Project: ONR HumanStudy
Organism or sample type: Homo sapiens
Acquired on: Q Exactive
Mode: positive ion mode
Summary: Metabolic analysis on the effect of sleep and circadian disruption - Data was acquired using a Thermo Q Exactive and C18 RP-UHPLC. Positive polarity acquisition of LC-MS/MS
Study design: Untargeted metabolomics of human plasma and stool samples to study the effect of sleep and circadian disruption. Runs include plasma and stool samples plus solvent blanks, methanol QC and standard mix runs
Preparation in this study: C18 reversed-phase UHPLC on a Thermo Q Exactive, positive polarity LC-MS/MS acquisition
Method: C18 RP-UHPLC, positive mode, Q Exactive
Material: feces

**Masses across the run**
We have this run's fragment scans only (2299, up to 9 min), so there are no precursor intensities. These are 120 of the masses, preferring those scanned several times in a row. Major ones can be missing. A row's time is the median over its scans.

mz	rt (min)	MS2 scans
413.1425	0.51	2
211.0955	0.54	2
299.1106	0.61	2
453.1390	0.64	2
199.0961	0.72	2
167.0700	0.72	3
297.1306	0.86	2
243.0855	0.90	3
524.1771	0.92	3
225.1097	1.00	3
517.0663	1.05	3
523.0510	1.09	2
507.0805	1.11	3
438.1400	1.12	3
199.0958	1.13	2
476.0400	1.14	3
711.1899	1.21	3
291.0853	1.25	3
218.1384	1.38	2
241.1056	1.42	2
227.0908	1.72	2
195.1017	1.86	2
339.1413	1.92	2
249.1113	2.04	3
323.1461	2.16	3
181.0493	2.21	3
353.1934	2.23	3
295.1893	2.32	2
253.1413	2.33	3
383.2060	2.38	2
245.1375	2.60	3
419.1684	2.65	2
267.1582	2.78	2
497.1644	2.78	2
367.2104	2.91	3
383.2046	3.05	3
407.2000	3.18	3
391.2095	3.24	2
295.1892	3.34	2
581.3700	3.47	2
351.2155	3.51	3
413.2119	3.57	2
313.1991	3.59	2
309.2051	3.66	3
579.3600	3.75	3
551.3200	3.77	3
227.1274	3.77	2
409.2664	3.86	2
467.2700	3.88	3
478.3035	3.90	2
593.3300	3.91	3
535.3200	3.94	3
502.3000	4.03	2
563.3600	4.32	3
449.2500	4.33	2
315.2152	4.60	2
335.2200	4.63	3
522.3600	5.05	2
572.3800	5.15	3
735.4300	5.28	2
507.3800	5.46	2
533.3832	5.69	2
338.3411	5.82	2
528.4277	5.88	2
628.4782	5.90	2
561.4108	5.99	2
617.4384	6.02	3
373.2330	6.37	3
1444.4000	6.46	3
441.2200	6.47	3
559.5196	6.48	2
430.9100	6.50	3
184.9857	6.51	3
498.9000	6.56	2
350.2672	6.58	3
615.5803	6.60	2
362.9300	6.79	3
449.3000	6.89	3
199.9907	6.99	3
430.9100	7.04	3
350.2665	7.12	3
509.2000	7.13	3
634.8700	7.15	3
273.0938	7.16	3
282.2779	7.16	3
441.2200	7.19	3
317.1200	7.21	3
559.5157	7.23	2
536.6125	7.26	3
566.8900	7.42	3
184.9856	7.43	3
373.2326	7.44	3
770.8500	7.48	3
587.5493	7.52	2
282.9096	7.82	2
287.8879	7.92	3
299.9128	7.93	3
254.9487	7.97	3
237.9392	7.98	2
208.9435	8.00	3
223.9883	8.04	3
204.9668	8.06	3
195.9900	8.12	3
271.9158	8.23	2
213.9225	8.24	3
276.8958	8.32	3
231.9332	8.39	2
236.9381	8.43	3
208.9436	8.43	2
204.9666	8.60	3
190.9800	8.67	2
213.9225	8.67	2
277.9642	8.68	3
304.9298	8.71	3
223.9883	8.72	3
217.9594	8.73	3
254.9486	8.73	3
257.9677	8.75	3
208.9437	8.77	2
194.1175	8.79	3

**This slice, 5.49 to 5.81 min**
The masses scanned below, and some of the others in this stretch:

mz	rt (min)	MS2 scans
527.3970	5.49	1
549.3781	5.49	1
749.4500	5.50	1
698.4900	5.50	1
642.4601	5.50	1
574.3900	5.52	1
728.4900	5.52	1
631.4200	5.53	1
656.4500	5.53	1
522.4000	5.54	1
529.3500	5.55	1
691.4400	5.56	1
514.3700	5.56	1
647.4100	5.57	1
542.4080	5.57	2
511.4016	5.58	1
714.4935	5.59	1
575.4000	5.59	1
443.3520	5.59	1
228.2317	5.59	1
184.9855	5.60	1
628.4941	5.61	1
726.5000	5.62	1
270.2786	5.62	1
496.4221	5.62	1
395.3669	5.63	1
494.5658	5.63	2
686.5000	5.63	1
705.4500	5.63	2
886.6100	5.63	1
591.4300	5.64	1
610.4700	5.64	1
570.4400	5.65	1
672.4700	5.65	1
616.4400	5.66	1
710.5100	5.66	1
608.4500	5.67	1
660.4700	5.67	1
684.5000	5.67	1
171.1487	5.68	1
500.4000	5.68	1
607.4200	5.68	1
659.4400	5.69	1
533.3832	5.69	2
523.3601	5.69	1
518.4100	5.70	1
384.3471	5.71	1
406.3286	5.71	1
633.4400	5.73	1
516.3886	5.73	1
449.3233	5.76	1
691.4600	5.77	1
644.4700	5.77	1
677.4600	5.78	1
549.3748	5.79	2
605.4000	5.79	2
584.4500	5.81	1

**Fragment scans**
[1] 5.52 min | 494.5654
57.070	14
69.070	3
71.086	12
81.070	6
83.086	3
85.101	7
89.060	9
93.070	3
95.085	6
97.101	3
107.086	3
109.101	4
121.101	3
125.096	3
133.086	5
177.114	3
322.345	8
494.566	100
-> Ion formula probably C34H72N+.

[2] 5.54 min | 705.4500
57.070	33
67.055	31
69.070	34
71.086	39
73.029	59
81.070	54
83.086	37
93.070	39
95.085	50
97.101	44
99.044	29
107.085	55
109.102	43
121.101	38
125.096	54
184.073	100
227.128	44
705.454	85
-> By mass alone: 109.102 C8H13+, 107.085 C8H11+, 97.101 C7H13+, 95.085 C7H11+, 93.070 C7H9+, 83.086 C6H11+, 81.070 C6H9+, 73.029 C3H5O2+, 71.086 C5H11+, 69.070 C5H9+, 67.055 C5H7+, 57.070 C4H9+. Tentative formulas, best first: C47H61O5+, score 0.16. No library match.

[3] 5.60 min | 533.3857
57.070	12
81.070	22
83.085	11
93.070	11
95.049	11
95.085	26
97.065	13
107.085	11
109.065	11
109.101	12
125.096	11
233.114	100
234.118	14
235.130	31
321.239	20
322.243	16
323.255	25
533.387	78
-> By mass alone: 109.101 C8H13+, 107.085 C8H11+, 95.085 C7H11+, 93.070 C7H9+, 83.085 C6H11+, 81.070 C6H9+, 57.070 C4H9+. No confident formula. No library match.

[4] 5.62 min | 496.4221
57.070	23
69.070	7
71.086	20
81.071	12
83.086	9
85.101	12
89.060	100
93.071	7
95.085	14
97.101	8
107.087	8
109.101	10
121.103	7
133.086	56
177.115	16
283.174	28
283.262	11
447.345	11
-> Ion C26H58NO7+, likely [M+NH4]+ of C26H54O7; structure open. This scan alone may not settle the call.
Peak formulas, by exact mass: 283.174: C12H27O7+; 109.101: C8H13+; 107.087: C8H11+; 97.101: C7H13+; 95.085: C7H11+; 93.071: C7H9+; 85.101: C6H13+; 83.086: C6H11+; 81.071: C6H9+; 71.086: C5H11+; 69.070: C5H9+; 57.070: C4H9+

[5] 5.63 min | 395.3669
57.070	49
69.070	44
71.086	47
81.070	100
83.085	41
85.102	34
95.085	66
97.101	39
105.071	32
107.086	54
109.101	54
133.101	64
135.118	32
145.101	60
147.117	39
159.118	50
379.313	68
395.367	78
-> Ion C29H47+, likely [M+H-2H2O]+ of C29H50O2; structure open. Class: Steroids and steroid derivatives.
Peak formulas, by exact mass: 395.367: C29H47+ precursor; 147.117: C11H15+; 145.101: C11H13+; 109.101: C8H13+; 107.086: C8H11+; 105.071: C8H9+; 97.101: C7H13+; 95.085: C7H11+; 85.102: C6H13+; 83.085: C6H11+; 81.070: C6H9+; 71.086: C5H11+; 69.070: C5H9+; 57.070: C4H9+

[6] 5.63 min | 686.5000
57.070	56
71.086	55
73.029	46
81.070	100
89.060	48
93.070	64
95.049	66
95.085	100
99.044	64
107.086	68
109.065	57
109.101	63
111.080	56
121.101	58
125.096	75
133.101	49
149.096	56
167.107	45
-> Composition C34H72NO12+; not identified further. Class: Carboxylic acids and derivatives. This scan alone may not settle the call.
Peak formulas, by exact mass: 167.107: C10H15O2+; 111.080: C7H11O+; 109.101: C8H13+; 109.065: C7H9O+; 107.086: C8H11+; 99.044: C5H7O2+; 95.085: C7H11+; 95.049: C6H7O+; 93.070: C7H9+; 89.060: C4H9O2+; 81.070: C6H9+; 73.029: C3H5O2+; 71.086: C5H11+; 57.070: C4H9+

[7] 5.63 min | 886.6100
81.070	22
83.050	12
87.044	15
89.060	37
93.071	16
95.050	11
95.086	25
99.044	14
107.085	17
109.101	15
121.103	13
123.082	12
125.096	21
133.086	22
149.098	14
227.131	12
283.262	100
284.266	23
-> By mass alone: 109.101 C8H13+, 107.085 C8H11+, 95.086 C7H11+, 95.050 C6H7O+, 93.071 C7H9+, 89.060 C4H9O2+, 87.044 C4H7O2+, 83.050 C5H7O+, 81.070 C6H9+. Often a marker: 89.060 (polyethylene glycol unit); isomers are possible. No confident formula. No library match.

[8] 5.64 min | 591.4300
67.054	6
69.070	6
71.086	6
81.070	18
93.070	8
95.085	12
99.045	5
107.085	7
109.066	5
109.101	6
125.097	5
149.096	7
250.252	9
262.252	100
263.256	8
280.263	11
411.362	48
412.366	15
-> Ion formula probably C35H59O7+. This scan alone may not settle the call. Some main peaks are unassigned, so the spectrum may be mixed.

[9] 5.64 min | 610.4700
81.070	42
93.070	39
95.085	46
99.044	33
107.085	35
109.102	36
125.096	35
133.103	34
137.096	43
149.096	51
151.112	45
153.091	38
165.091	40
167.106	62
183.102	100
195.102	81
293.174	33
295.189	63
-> Ion formula probably C35H64NO7+.
Candidates for C35H60O7 [M+NH4]+, with the chance of each: CCCCCCCCCCCCC(O)C1CCC(C(O)CCCCC(=O)CC2CCCC(CC3=CC(C)OC3=O)O2)O1 (0.20); CCCCCCCCC(O)C1CCC(C2CCC(C(O)CCCCC(=O)CCCCCCCC3=CC(C)OC3=O)O2)O1 (0.05); none of these (0.75)
Peak formulas, by exact mass: 295.189: C17H27O4+; 293.174: C17H25O4+; 195.102: C11H15O3+; 183.102: C10H15O3+; 167.106: C10H15O2+; 165.091: C10H13O2+; 151.112: C10H15O+; 137.096: C9H13O+; 107.085: C8H11+; 99.044: C5H7O2+; 95.085: C7H11+; 93.070: C7H9+; 81.070: C6H9+

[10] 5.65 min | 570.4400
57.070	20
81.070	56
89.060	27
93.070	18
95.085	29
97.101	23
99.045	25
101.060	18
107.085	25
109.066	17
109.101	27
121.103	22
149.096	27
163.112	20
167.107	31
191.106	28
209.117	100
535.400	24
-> By mass alone: 109.101 C8H13+, 109.066 C7H9O+, 107.085 C8H11+, 99.045 C5H7O2+, 97.101 C7H13+, 95.085 C7H11+, 93.070 C7H9+, 89.060 C4H9O2+, 81.070 C6H9+, 57.070 C4H9+. Often a marker: 89.060 (polyethylene glycol unit); isomers are possible. Tentative formulas, best first: C32H60NO7+, score 0.12. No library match.

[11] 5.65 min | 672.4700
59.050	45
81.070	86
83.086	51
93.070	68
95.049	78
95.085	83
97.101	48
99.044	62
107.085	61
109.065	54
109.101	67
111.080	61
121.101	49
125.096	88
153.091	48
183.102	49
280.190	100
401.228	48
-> Ion formula probably C36H66NO10+. This scan alone may not settle the call.
Peak formulas, by exact mass: 280.190: C16H26NO3+; 183.102: C10H15O3+; 111.080: C7H11O+; 109.101: C8H13+; 109.065: C7H9O+; 107.085: C8H11+; 99.044: C5H7O2+; 97.101: C7H13+; 95.085: C7H11+; 95.049: C6H7O+; 93.070: C7H9+; 83.086: C6H11+; 81.070: C6H9+; 59.050: C3H7O+

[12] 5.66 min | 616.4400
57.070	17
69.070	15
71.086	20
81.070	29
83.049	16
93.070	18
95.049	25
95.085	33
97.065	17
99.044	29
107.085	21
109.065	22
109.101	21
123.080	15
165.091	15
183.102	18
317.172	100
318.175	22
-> By mass alone: 109.101 C8H13+, 107.085 C8H11+, 95.085 C7H11+, 93.070 C7H9+, 81.070 C6H9+, 71.086 C5H11+, 69.070 C5H9+, 57.070 C4H9+. No confident formula. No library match.

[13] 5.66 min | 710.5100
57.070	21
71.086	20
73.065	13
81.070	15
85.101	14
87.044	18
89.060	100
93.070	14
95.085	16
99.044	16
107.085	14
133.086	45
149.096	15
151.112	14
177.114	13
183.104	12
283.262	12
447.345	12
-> Likely the lipid PC O-30:2 (C38H74NO7P, [M+Na]+). Another ion of the same compound would help confirm this.
Peak formulas, by exact mass: 283.262: C18H35O2+; 183.104: C13H13N+•; 151.112: C10H15O+; 107.085: C8H11+; 99.044: C5H7O2+; 95.085: C7H11+; 93.070: C7H9+; 87.044: C4H7O2+; 85.101: C6H13+; 81.070: C6H9+; 73.065: C4H9O+; 71.086: C5H11+; 57.070: C4H9+

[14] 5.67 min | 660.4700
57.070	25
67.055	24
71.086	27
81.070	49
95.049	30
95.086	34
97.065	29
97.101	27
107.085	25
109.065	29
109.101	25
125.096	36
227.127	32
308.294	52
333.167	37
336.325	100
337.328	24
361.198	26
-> Ion formula probably C35H66NO10+. This scan alone may not settle the call.
Peak formulas, by exact mass: 361.198: C21H29O5+; 336.325: C22H42NO+; 333.167: C19H25O5+; 308.294: C20H38NO+; 227.127: C12H19O4+; 109.101: C8H13+; 109.065: C7H9O+; 107.085: C8H11+; 97.101: C7H13+; 97.065: C6H9O+; 95.086: C7H11+; 95.049: C6H7O+; 81.070: C6H9+; 71.086: C5H11+; 67.055: C5H7+; 57.070: C4H9+

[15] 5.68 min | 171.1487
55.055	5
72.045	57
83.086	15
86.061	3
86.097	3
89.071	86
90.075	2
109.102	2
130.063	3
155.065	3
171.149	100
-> Ion C9H19N2O+, likely [M+H]+ of C9H18N2O; structure open.
Candidates for C9H18N2O [M+H]+, with the chance of each: 3-Cyclohexyl-1,1-dimethylurea, CN(C)C(=O)NC1CCCCC1 (0.28); none of these (0.72)
Peak formulas, by exact mass: 171.149: C9H19N2O+ precursor; 89.071: C3H9N2O+ (C6H10 lost); 83.086: C6H11+ (C3H8N2O lost); 72.045: C3H6NO+ (C6H13N lost); 55.055: C4H7+

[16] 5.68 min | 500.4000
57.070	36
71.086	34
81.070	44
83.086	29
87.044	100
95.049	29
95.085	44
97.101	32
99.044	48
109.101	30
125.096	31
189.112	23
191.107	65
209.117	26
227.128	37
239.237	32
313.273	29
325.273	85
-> By mass alone: 109.101 C8H13+, 97.101 C7H13+, 95.085 C7H11+, 87.044 C4H7O2+, 83.086 C6H11+, 81.070 C6H9+, 71.086 C5H11+, 57.070 C4H9+. No confident formula. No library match.

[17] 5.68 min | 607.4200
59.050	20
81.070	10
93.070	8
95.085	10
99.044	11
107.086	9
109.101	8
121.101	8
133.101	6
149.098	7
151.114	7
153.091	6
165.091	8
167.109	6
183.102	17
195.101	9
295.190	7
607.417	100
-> By mass alone: 109.101 C8H13+, 107.086 C8H11+, 95.085 C7H11+, 93.070 C7H9+, 81.070 C6H9+, 59.050 C3H7O+. No confident formula. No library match.

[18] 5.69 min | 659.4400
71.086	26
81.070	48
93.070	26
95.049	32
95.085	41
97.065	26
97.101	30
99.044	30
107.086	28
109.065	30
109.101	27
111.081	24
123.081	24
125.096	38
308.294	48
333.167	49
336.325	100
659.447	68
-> By mass alone: 109.101 C8H13+, 107.086 C8H11+, 97.101 C7H13+, 95.085 C7H11+, 93.070 C7H9+, 81.070 C6H9+, 71.086 C5H11+. No confident formula. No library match.

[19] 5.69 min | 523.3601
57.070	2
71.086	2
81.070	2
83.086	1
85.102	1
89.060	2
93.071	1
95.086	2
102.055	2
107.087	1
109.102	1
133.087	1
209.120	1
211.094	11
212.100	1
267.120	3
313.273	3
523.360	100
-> Elutes with scan 4, and the two masses fit one molecule, C26H54O7, as [M+NH4]+ there and [M+2Na-H]+ here. Without that clue: Ion formula probably C28H52NaO7+.
Peak formulas, by exact mass: 523.360: C28H52NaO7+ precursor; 313.273: C19H37O3+; 267.120: C12H20NaO5+; 211.094: C9H16NaO4+; 109.102: C8H13+; 107.087: C8H11+; 95.086: C7H11+; 93.071: C7H9+; 85.102: C6H13+; 83.086: C6H11+; 81.070: C6H9+; 71.086: C5H11+; 57.070: C4H9+

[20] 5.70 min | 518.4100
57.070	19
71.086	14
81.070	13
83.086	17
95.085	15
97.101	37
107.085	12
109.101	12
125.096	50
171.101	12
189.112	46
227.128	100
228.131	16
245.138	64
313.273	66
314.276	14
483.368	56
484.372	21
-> Ion formula probably C28H56NO7+.
Peak formulas, by exact mass: 483.368: C28H51O6+ (H2O + NH3 lost); 313.273: C19H37O3+; 245.138: C12H21O5+; 227.128: C12H19O4+; 189.112: C9H17O4+; 171.101: C9H15O3+; 109.101: C8H13+; 107.085: C8H11+; 97.101: C7H13+; 95.085: C7H11+; 83.086: C6H11+; 81.070: C6H9+; 71.086: C5H11+; 57.070: C4H9+

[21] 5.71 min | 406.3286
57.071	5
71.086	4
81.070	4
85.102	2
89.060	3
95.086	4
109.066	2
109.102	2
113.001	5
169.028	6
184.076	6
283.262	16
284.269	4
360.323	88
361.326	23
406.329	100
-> Ion C23H45NNaO3+, likely [M+Na]+ of C23H45NO3; structure open. Another ion of the same compound would help confirm this.
Peak formulas, by exact mass: 406.329: C23H45NNaO3+ precursor; 360.323: C22H43NNaO+ (CH2O2 lost); 283.262: C18H35O2+; 95.086: C7H11+; 81.070: C6H9+; 71.086: C5H11+; 57.071: C4H9+

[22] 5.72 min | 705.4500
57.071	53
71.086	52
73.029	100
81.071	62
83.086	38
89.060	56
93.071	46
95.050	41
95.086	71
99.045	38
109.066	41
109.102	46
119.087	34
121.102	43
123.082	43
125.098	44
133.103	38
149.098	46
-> By mass alone: 119.087 C9H11+, 109.102 C8H13+, 109.066 C7H9O+, 99.045 C5H7O2+, 95.086 C7H11+, 95.050 C6H7O+, 93.071 C7H9+, 89.060 C4H9O2+, 83.086 C6H11+, 81.071 C6H9+, 73.029 C3H5O2+, 71.086 C5H11+, 57.071 C4H9+. Often a marker: 89.060 (polyethylene glycol unit); isomers are possible. No confident formula. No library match.

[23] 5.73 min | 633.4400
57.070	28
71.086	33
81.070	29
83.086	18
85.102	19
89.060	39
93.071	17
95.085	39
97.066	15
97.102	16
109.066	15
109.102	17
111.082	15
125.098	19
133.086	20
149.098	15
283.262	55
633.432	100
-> By mass alone: 111.082 C7H11O+, 109.102 C8H13+, 109.066 C7H9O+, 97.102 C7H13+, 97.066 C6H9O+, 95.085 C7H11+, 93.071 C7H9+, 89.060 C4H9O2+, 85.102 C6H13+, 83.086 C6H11+, 81.070 C6H9+, 71.086 C5H11+, 57.070 C4H9+. Often a marker: 89.060 (polyethylene glycol unit); isomers are possible. Tentative formulas, best first: C37H61O8+, score 0.13. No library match.

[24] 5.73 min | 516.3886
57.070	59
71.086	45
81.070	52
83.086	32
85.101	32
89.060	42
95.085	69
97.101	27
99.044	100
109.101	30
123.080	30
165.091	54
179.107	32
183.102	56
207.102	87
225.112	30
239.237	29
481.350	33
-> Ion C28H54NO7+, likely [M+NH4]+ of C28H50O7; structure open.
Peak formulas, by exact mass: 481.350: C28H49O6+ (H2O + NH3 lost); 239.237: C16H31O+; 225.112: C12H17O4+; 207.102: C12H15O3+; 183.102: C10H15O3+; 179.107: C11H15O2+; 165.091: C10H13O2+; 109.101: C8H13+; 99.044: C5H7O2+; 97.101: C7H13+; 95.085: C7H11+; 85.101: C6H13+; 83.086: C6H11+; 81.070: C6H9+; 71.086: C5H11+; 57.070: C4H9+

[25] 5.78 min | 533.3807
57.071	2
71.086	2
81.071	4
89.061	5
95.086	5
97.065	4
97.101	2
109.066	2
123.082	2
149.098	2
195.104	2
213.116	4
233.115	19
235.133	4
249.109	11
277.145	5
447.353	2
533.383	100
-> By mass alone: 109.066 C7H9O+, 97.101 C7H13+, 97.065 C6H9O+, 95.086 C7H11+, 89.061 C4H9O2+, 81.071 C6H9+, 71.086 C5H11+, 57.071 C4H9+. Often a marker: 89.061 (polyethylene glycol unit); isomers are possible. No confident formula. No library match.

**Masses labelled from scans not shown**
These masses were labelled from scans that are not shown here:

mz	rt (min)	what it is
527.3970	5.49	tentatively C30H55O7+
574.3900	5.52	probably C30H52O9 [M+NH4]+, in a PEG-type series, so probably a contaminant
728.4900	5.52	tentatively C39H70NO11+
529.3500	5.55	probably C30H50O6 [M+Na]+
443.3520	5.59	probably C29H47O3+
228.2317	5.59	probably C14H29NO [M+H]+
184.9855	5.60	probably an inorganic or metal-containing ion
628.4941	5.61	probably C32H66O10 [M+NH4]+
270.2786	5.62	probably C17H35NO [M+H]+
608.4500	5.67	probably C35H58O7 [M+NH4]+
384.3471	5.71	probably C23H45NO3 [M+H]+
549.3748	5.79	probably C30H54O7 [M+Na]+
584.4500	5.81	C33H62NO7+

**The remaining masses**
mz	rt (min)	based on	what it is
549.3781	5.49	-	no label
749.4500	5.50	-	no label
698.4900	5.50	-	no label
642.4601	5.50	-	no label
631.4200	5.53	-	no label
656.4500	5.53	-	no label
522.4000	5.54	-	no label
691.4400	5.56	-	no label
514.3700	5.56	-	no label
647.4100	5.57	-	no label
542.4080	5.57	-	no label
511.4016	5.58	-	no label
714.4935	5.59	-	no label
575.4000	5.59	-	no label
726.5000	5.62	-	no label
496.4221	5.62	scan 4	probably C26H54O7 [M+NH4]+
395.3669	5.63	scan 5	probably C29H50O2 [M+H-2H2O]+
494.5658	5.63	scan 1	tentatively C34H72N+
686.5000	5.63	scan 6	probably C34H72NO12+
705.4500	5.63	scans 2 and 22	no label
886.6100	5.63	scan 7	no label
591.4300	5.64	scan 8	tentatively C35H59O7+ (the spectrum may be mixed)
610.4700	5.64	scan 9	tentatively C35H64NO7+
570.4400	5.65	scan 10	no label
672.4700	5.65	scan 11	tentatively C36H66NO10+
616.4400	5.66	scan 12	no label
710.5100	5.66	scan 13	likely PC O-30:2, C38H74NO7P [M+Na]+
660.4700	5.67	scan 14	tentatively C35H66NO10+
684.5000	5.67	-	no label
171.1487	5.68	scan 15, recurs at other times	probably C9H18N2O [M+H]+ (perhaps background, or a peak's tail)
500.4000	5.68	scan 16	no label
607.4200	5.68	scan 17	no label
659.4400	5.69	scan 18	no label
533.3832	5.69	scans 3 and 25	no label
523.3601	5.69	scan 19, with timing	tentatively C28H52NaO7+, though it may just be [M+2Na-H]+ of the molecule that gives 496.4221 (C26H54O7)
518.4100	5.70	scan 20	tentatively C28H56NO7+
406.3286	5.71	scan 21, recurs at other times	probably C23H45NO3 [M+Na]+ (perhaps background, or a peak's tail)
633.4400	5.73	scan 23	no label
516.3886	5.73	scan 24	probably C28H50O7 [M+NH4]+
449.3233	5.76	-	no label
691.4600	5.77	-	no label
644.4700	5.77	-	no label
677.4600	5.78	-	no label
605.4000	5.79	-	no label